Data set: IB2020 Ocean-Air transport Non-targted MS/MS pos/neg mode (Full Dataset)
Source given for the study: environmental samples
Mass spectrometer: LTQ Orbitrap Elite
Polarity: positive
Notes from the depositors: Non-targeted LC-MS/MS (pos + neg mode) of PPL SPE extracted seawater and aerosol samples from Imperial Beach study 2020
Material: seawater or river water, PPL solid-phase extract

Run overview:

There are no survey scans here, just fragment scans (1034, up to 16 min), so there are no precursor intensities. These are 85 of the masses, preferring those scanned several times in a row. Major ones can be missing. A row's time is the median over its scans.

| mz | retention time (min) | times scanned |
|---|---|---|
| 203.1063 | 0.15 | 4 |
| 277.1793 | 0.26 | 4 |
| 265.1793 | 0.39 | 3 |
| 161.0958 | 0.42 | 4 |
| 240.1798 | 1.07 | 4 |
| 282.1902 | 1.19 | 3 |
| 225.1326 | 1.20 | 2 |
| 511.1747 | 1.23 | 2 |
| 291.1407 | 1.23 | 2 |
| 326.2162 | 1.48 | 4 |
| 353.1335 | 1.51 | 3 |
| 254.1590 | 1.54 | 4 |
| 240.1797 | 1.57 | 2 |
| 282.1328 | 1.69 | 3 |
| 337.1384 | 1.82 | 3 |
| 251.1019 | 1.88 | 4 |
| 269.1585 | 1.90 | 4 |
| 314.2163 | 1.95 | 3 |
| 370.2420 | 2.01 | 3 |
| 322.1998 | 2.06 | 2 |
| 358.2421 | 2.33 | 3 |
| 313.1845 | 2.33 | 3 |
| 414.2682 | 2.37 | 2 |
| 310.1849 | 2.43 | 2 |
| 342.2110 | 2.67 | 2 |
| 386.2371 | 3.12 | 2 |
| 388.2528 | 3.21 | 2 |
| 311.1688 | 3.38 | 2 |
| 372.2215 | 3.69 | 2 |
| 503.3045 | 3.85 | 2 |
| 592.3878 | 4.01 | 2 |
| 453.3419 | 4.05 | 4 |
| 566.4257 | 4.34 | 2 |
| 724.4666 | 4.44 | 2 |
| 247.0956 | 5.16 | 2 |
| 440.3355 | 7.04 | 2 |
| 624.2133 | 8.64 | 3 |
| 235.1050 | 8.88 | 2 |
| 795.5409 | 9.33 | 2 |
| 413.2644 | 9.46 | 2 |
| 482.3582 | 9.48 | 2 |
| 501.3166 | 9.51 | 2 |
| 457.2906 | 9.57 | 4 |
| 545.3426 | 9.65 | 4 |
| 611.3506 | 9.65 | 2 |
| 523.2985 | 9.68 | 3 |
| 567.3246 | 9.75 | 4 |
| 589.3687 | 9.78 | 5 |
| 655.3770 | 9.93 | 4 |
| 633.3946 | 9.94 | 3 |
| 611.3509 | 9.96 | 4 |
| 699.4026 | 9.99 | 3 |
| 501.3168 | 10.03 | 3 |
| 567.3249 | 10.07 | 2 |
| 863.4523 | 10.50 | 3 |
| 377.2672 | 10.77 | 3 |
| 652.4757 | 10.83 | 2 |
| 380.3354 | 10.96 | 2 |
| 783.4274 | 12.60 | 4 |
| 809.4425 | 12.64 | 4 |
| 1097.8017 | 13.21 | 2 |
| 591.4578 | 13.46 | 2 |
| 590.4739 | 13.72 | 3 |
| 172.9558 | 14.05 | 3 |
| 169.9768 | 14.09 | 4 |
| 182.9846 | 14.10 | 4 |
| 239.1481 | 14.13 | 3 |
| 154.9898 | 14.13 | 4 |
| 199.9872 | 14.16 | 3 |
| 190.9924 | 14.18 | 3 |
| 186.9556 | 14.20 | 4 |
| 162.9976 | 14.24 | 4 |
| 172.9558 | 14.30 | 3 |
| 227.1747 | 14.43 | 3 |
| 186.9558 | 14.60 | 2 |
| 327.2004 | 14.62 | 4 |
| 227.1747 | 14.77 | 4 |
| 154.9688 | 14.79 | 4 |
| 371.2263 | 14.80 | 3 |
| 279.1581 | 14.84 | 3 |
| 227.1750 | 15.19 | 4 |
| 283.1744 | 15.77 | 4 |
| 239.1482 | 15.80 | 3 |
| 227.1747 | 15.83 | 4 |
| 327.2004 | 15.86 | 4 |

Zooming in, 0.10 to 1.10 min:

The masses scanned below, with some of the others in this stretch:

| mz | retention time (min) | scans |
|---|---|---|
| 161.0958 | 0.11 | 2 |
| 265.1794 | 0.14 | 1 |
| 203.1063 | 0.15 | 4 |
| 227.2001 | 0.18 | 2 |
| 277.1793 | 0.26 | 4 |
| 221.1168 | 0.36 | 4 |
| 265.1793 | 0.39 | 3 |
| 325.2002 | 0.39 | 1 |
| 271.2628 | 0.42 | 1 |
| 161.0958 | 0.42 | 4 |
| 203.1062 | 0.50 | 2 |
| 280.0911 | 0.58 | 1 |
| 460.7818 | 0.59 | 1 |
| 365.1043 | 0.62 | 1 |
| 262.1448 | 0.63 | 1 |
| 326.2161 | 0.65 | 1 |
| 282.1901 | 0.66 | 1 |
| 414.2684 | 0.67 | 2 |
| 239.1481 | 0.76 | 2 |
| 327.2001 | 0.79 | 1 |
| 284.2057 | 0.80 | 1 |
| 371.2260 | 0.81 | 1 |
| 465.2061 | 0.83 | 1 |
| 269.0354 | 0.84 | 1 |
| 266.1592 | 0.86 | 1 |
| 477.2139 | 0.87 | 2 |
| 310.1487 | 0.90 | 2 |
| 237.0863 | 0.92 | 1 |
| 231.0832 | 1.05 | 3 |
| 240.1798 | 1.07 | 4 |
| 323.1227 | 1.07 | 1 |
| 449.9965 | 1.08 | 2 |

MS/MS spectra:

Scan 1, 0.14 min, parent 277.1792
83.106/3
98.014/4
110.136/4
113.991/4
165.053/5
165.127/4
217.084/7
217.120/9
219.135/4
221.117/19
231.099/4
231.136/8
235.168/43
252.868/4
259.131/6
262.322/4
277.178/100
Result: Composition C17H25O3+; not identified further. A better scan would help confirm this.
Peak formulas, by exact mass: m/z 165.053 C9H9O3+; m/z 165.127 C11H17O+; m/z 217.120 C14H17O2+ (loss of C3H8O); m/z 231.136 C15H19O2+ (loss of C2H6O); m/z 235.168 C15H23O2+ (loss of C2H2O); m/z 277.178 C17H25O3+ (precursor)

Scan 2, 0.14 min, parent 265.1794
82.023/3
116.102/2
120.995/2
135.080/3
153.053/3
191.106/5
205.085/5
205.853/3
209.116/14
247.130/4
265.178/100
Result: C16H25O3+; most likely C16H24O3 as [M+H]+. No structure assigned. A better scan would help confirm this.
Peak formulas, by exact mass: m/z 135.080 C9H11O+; m/z 153.053 C8H9O3+; m/z 191.106 C12H15O2+ (loss of C4H10O); m/z 209.116 C12H17O3+ (loss of C4H8); m/z 265.178 C16H25O3+ (precursor)

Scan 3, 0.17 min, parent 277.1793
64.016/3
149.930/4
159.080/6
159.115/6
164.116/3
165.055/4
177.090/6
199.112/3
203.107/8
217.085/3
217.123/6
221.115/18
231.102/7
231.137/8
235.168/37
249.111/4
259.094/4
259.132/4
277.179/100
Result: C17H25O3+; most likely C17H24O3 as [M+H]+. No structure assigned. A better scan would help confirm this.
Peak formulas, by exact mass: m/z 159.080 C11H11O+; m/z 159.115 C12H15+; m/z 177.090 C11H13O2+; m/z 221.115 C13H17O3+ (loss of C4H8); m/z 235.168 C15H23O2+ (loss of C2H2O); m/z 277.179 C17H25O3+ (precursor)

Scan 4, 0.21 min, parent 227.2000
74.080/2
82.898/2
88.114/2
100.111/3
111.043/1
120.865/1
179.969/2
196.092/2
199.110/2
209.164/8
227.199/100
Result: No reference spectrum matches. Formula: undetermined.

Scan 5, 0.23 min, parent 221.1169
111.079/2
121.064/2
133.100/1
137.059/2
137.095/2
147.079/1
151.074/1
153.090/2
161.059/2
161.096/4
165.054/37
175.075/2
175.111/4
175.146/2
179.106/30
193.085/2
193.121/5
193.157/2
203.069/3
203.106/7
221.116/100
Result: C13H17O3+; most likely C13H16O3 as [M+H]+. No structure assigned.
Peak formulas, by exact mass: m/z 111.079 C7H11O+; m/z 121.064 C8H9O+; m/z 137.059 C8H9O2+ (loss of C5H8O); m/z 137.095 C9H13O+ (loss of C4H4O2); m/z 151.074 C9H11O2+ (loss of C4H6O); m/z 153.090 C9H13O2+ (loss of C4H4O); m/z 161.059 C10H9O2+ (loss of C3H8O); m/z 161.096 C11H13O+ (loss of C2H4O2); m/z 165.054 C9H9O3+ (loss of C4H8); m/z 175.075 C11H11O2+ (loss of C2H6O); m/z 175.111 C12H15O+ (loss of CH2O2); m/z 179.106 C11H15O2+ (loss of C2H2O); m/z 193.085 C11H13O3+ (loss of C2H4); m/z 193.121 C12H17O2+ (loss of CO); m/z 203.106 C13H15O2+ (loss of H2O); m/z 221.116 C13H17O3+ (precursor)

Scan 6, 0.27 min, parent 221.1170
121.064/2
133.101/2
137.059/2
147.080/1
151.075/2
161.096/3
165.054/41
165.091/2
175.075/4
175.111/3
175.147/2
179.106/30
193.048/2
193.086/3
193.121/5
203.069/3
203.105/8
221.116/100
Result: C13H17O3+; most likely C13H16O3 as [M+H]+. No structure assigned.
Peak formulas, by exact mass: m/z 133.101 C10H13+ (loss of C3H4O3); m/z 137.059 C8H9O2+ (loss of C5H8O); m/z 161.096 C11H13O+ (loss of C2H4O2); m/z 165.054 C9H9O3+ (loss of C4H8); m/z 165.091 C10H13O2+ (loss of C3H4O); m/z 175.111 C12H15O+ (loss of CH2O2); m/z 179.106 C11H15O2+ (loss of C2H2O); m/z 193.121 C12H17O2+ (loss of CO); m/z 203.105 C13H15O2+ (loss of H2O); m/z 221.116 C13H17O3+ (precursor)

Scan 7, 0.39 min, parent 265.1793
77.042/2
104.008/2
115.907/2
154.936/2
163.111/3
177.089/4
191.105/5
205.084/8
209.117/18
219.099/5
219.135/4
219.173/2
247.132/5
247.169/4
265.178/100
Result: Tentative composition C16H25O3+.

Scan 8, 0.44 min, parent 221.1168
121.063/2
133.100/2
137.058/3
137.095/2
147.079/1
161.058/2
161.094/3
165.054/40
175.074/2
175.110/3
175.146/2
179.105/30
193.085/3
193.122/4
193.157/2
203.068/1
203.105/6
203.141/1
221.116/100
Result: C13H17O3+; most likely C13H16O3 as [M+H]+. No structure assigned.
Peak formulas, by exact mass: m/z 121.063 C8H9O+; m/z 133.100 C10H13+ (loss of C3H4O3); m/z 137.058 C8H9O2+ (loss of C5H8O); m/z 161.058 C10H9O2+ (loss of C3H8O); m/z 165.054 C9H9O3+ (loss of C4H8); m/z 175.074 C11H11O2+ (loss of C2H6O); m/z 175.110 C12H15O+ (loss of CH2O2); m/z 179.105 C11H15O2+ (loss of C2H2O); m/z 193.085 C11H13O3+ (loss of C2H4); m/z 193.122 C12H17O2+ (loss of CO); m/z 203.105 C13H15O2+ (loss of H2O); m/z 221.116 C13H17O3+ (precursor)

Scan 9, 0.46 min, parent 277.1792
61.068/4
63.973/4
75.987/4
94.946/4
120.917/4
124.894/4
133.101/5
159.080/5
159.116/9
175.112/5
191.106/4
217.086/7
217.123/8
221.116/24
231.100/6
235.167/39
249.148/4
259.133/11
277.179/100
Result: Composition C17H25O3+; not identified further. A better scan would help confirm this.
Ranked candidates for C17H24O3 [M+H]+: 2-butyl-3-ethyl-7,7-dimethyl-6,8-dihydrochromene-4,5-dione, CCCCc1oc2c(c(=O)c1CC)C(=O)CC(C)(C)C2 (11%); 3,3-dimethyl-5,6-dipropoxy-2H-inden-1-one, CCCOc1cc2c(cc1OCCC)C(C)(C)CC2=O (8%); COc1cc(C(C)=O)c(O)c2c1C(C)(C)CCC2(C)C (3%); something else (78%)
Peak formulas, by exact mass: m/z 159.080 C11H11O+; m/z 159.116 C12H15+; m/z 191.106 C12H15O2+ (loss of C5H10O); m/z 221.116 C13H17O3+ (loss of C4H8); m/z 235.167 C15H23O2+ (loss of C2H2O); m/z 249.148 C15H21O3+ (loss of C2H4); m/z 277.179 C17H25O3+ (precursor)

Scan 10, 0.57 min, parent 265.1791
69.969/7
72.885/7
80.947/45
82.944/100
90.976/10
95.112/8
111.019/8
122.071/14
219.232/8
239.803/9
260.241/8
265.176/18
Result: Tentative composition C16H25O3+. A better scan would help confirm this.

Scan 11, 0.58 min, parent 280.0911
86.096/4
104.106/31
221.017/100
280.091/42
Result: [M+Na]+ of C8H20NO6P: Glycero-3-phosphocholine, C[N+](C)(C)CCOP(=O)([O-])OCC(O)CO. Class: Glycerophospholipids.
Ranked candidates for C8H20NO6P [M+Na]+: Glycero-3-phosphocholine, C[N+](C)(C)CCOP(=O)([O-])OCC(O)CO (98%); something else (2%)
Peak formulas, by exact mass: m/z 104.106 C5H14NO+ choline; m/z 221.017 C5H11NaO6P+ (piece *CCOP(=O)([O-])OCC(O)CO); m/z 280.091 C8H20NNaO6P+ (precursor)

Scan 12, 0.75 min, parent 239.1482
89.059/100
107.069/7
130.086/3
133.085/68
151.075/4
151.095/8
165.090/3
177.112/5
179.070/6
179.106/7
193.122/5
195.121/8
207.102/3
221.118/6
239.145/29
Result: [M+H]+ of C10H22O6; best candidate, uncertain: pentaethylene glycol, OCCOCCOCCOCCOCCO. Class: Organooxygen compounds.
Ranked candidates for C10H22O6 [M+H]+: pentaethylene glycol, OCCOCCOCCOCCOCCO (60%); something else (40%)
Peak formulas, by exact mass: m/z 89.059 C4H9O2+; m/z 107.069 C4H11O3+; m/z 133.085 C6H13O3+; m/z 151.095 C6H15O4+ (loss of C4H8O2); m/z 195.121 C8H19O5+ (loss of C2H4O); m/z 239.145 C10H23O6+ (precursor)

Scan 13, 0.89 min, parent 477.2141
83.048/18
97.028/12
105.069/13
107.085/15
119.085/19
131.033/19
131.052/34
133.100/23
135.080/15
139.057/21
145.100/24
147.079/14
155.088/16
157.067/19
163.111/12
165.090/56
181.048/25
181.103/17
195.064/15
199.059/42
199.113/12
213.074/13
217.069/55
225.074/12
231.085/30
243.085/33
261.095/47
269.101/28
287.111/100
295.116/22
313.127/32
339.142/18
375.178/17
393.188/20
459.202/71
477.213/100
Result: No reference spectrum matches. Formula: undetermined. Precursor loses H2O to 459.202. By mass alone: 165.090 C10H13O2+, 163.111 C11H15O+, 145.100 C11H13+, 135.080 C9H11O+, 133.100 C10H13+, 131.033 C5H7O4+, 119.085 C9H11+, 107.085 C8H11+, 105.069 C8H9+, 97.028 C5H5O2+, 83.048 C5H7O+.

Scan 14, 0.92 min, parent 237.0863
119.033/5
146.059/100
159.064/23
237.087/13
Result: Composition C11H13N2O4+; not identified further.
Ranked candidates for C11H12N2O4 [M+H]+: 3-(3-hydroxy-2-oxo-2,3-dihydro-1H-indol-3-yl)-alanine, NC(CC1(O)C(=O)Nc2ccccc21)C(=O)O (34%); O=C(O)C(Cc1c[nH]c2ccc(O)cc12)NO (6%); Formylkynurenine, NC(CC(=O)c1ccccc1NC=O)C(=O)O (4%); something else (56%)
Peak formulas, by exact mass: m/z 119.033 C4H7O4+; m/z 146.059 C9H8NO+ (loss of C2H5NO3); m/z 159.064 C7H11O4+ (loss of C4H2N2); m/z 237.087 C11H13N2O4+ (precursor)

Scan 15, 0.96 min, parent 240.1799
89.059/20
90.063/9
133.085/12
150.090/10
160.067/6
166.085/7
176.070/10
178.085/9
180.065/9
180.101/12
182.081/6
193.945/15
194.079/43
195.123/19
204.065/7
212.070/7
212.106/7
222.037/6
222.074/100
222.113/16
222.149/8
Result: Composition C10H26NO5+; not identified further. A better scan would help confirm this.

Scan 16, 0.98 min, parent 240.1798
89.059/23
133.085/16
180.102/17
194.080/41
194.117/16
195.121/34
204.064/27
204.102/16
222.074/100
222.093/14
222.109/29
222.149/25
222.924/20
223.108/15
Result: Composition C10H26NO5+; not identified further. A better scan would help confirm this.

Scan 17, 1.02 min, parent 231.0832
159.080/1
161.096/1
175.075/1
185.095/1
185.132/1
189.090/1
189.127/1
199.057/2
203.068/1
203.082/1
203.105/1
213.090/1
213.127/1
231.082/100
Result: Tentative composition C8H16NaO6+. This ion alone may not settle the call.

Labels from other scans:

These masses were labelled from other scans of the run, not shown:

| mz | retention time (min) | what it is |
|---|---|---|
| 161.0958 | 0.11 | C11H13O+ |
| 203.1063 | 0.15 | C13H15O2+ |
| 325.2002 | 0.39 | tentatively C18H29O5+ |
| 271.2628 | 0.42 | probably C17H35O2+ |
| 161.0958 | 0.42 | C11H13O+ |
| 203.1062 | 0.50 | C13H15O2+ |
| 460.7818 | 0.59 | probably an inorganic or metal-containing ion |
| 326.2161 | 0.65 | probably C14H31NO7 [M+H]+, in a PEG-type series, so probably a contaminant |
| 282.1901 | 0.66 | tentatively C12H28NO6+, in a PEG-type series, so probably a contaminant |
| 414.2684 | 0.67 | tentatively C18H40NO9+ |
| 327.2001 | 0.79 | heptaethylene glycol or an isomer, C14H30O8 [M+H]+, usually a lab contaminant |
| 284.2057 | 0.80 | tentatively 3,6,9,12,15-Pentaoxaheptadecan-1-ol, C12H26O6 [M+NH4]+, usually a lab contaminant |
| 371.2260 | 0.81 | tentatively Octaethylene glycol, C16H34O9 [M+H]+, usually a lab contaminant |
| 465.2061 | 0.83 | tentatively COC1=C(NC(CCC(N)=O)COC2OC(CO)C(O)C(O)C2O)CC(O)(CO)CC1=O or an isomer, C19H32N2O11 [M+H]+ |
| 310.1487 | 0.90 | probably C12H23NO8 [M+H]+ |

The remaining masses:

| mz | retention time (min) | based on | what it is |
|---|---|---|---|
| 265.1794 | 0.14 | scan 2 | probably C16H24O3 [M+H]+ |
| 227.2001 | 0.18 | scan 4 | unassigned |
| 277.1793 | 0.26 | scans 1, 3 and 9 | probably C17H24O3 [M+H]+ |
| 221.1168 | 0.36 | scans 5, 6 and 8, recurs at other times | probably C13H16O3 [M+H]+ (perhaps background, or a peak's tail) |
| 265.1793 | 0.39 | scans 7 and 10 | tentatively C16H25O3+ |
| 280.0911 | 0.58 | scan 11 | Glycero-3-phosphocholine, C8H20NO6P [M+Na]+ |
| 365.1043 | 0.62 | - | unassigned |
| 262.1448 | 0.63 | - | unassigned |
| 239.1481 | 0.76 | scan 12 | tentatively pentaethylene glycol, C10H22O6 [M+H]+, usually a lab contaminant |
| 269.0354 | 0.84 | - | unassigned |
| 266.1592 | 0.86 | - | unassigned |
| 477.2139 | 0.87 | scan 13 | unassigned |
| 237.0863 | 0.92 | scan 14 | C11H13N2O4+ |
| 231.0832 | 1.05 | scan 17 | tentatively C8H16NaO6+ |
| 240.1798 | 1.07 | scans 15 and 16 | probably C10H26NO5+ |
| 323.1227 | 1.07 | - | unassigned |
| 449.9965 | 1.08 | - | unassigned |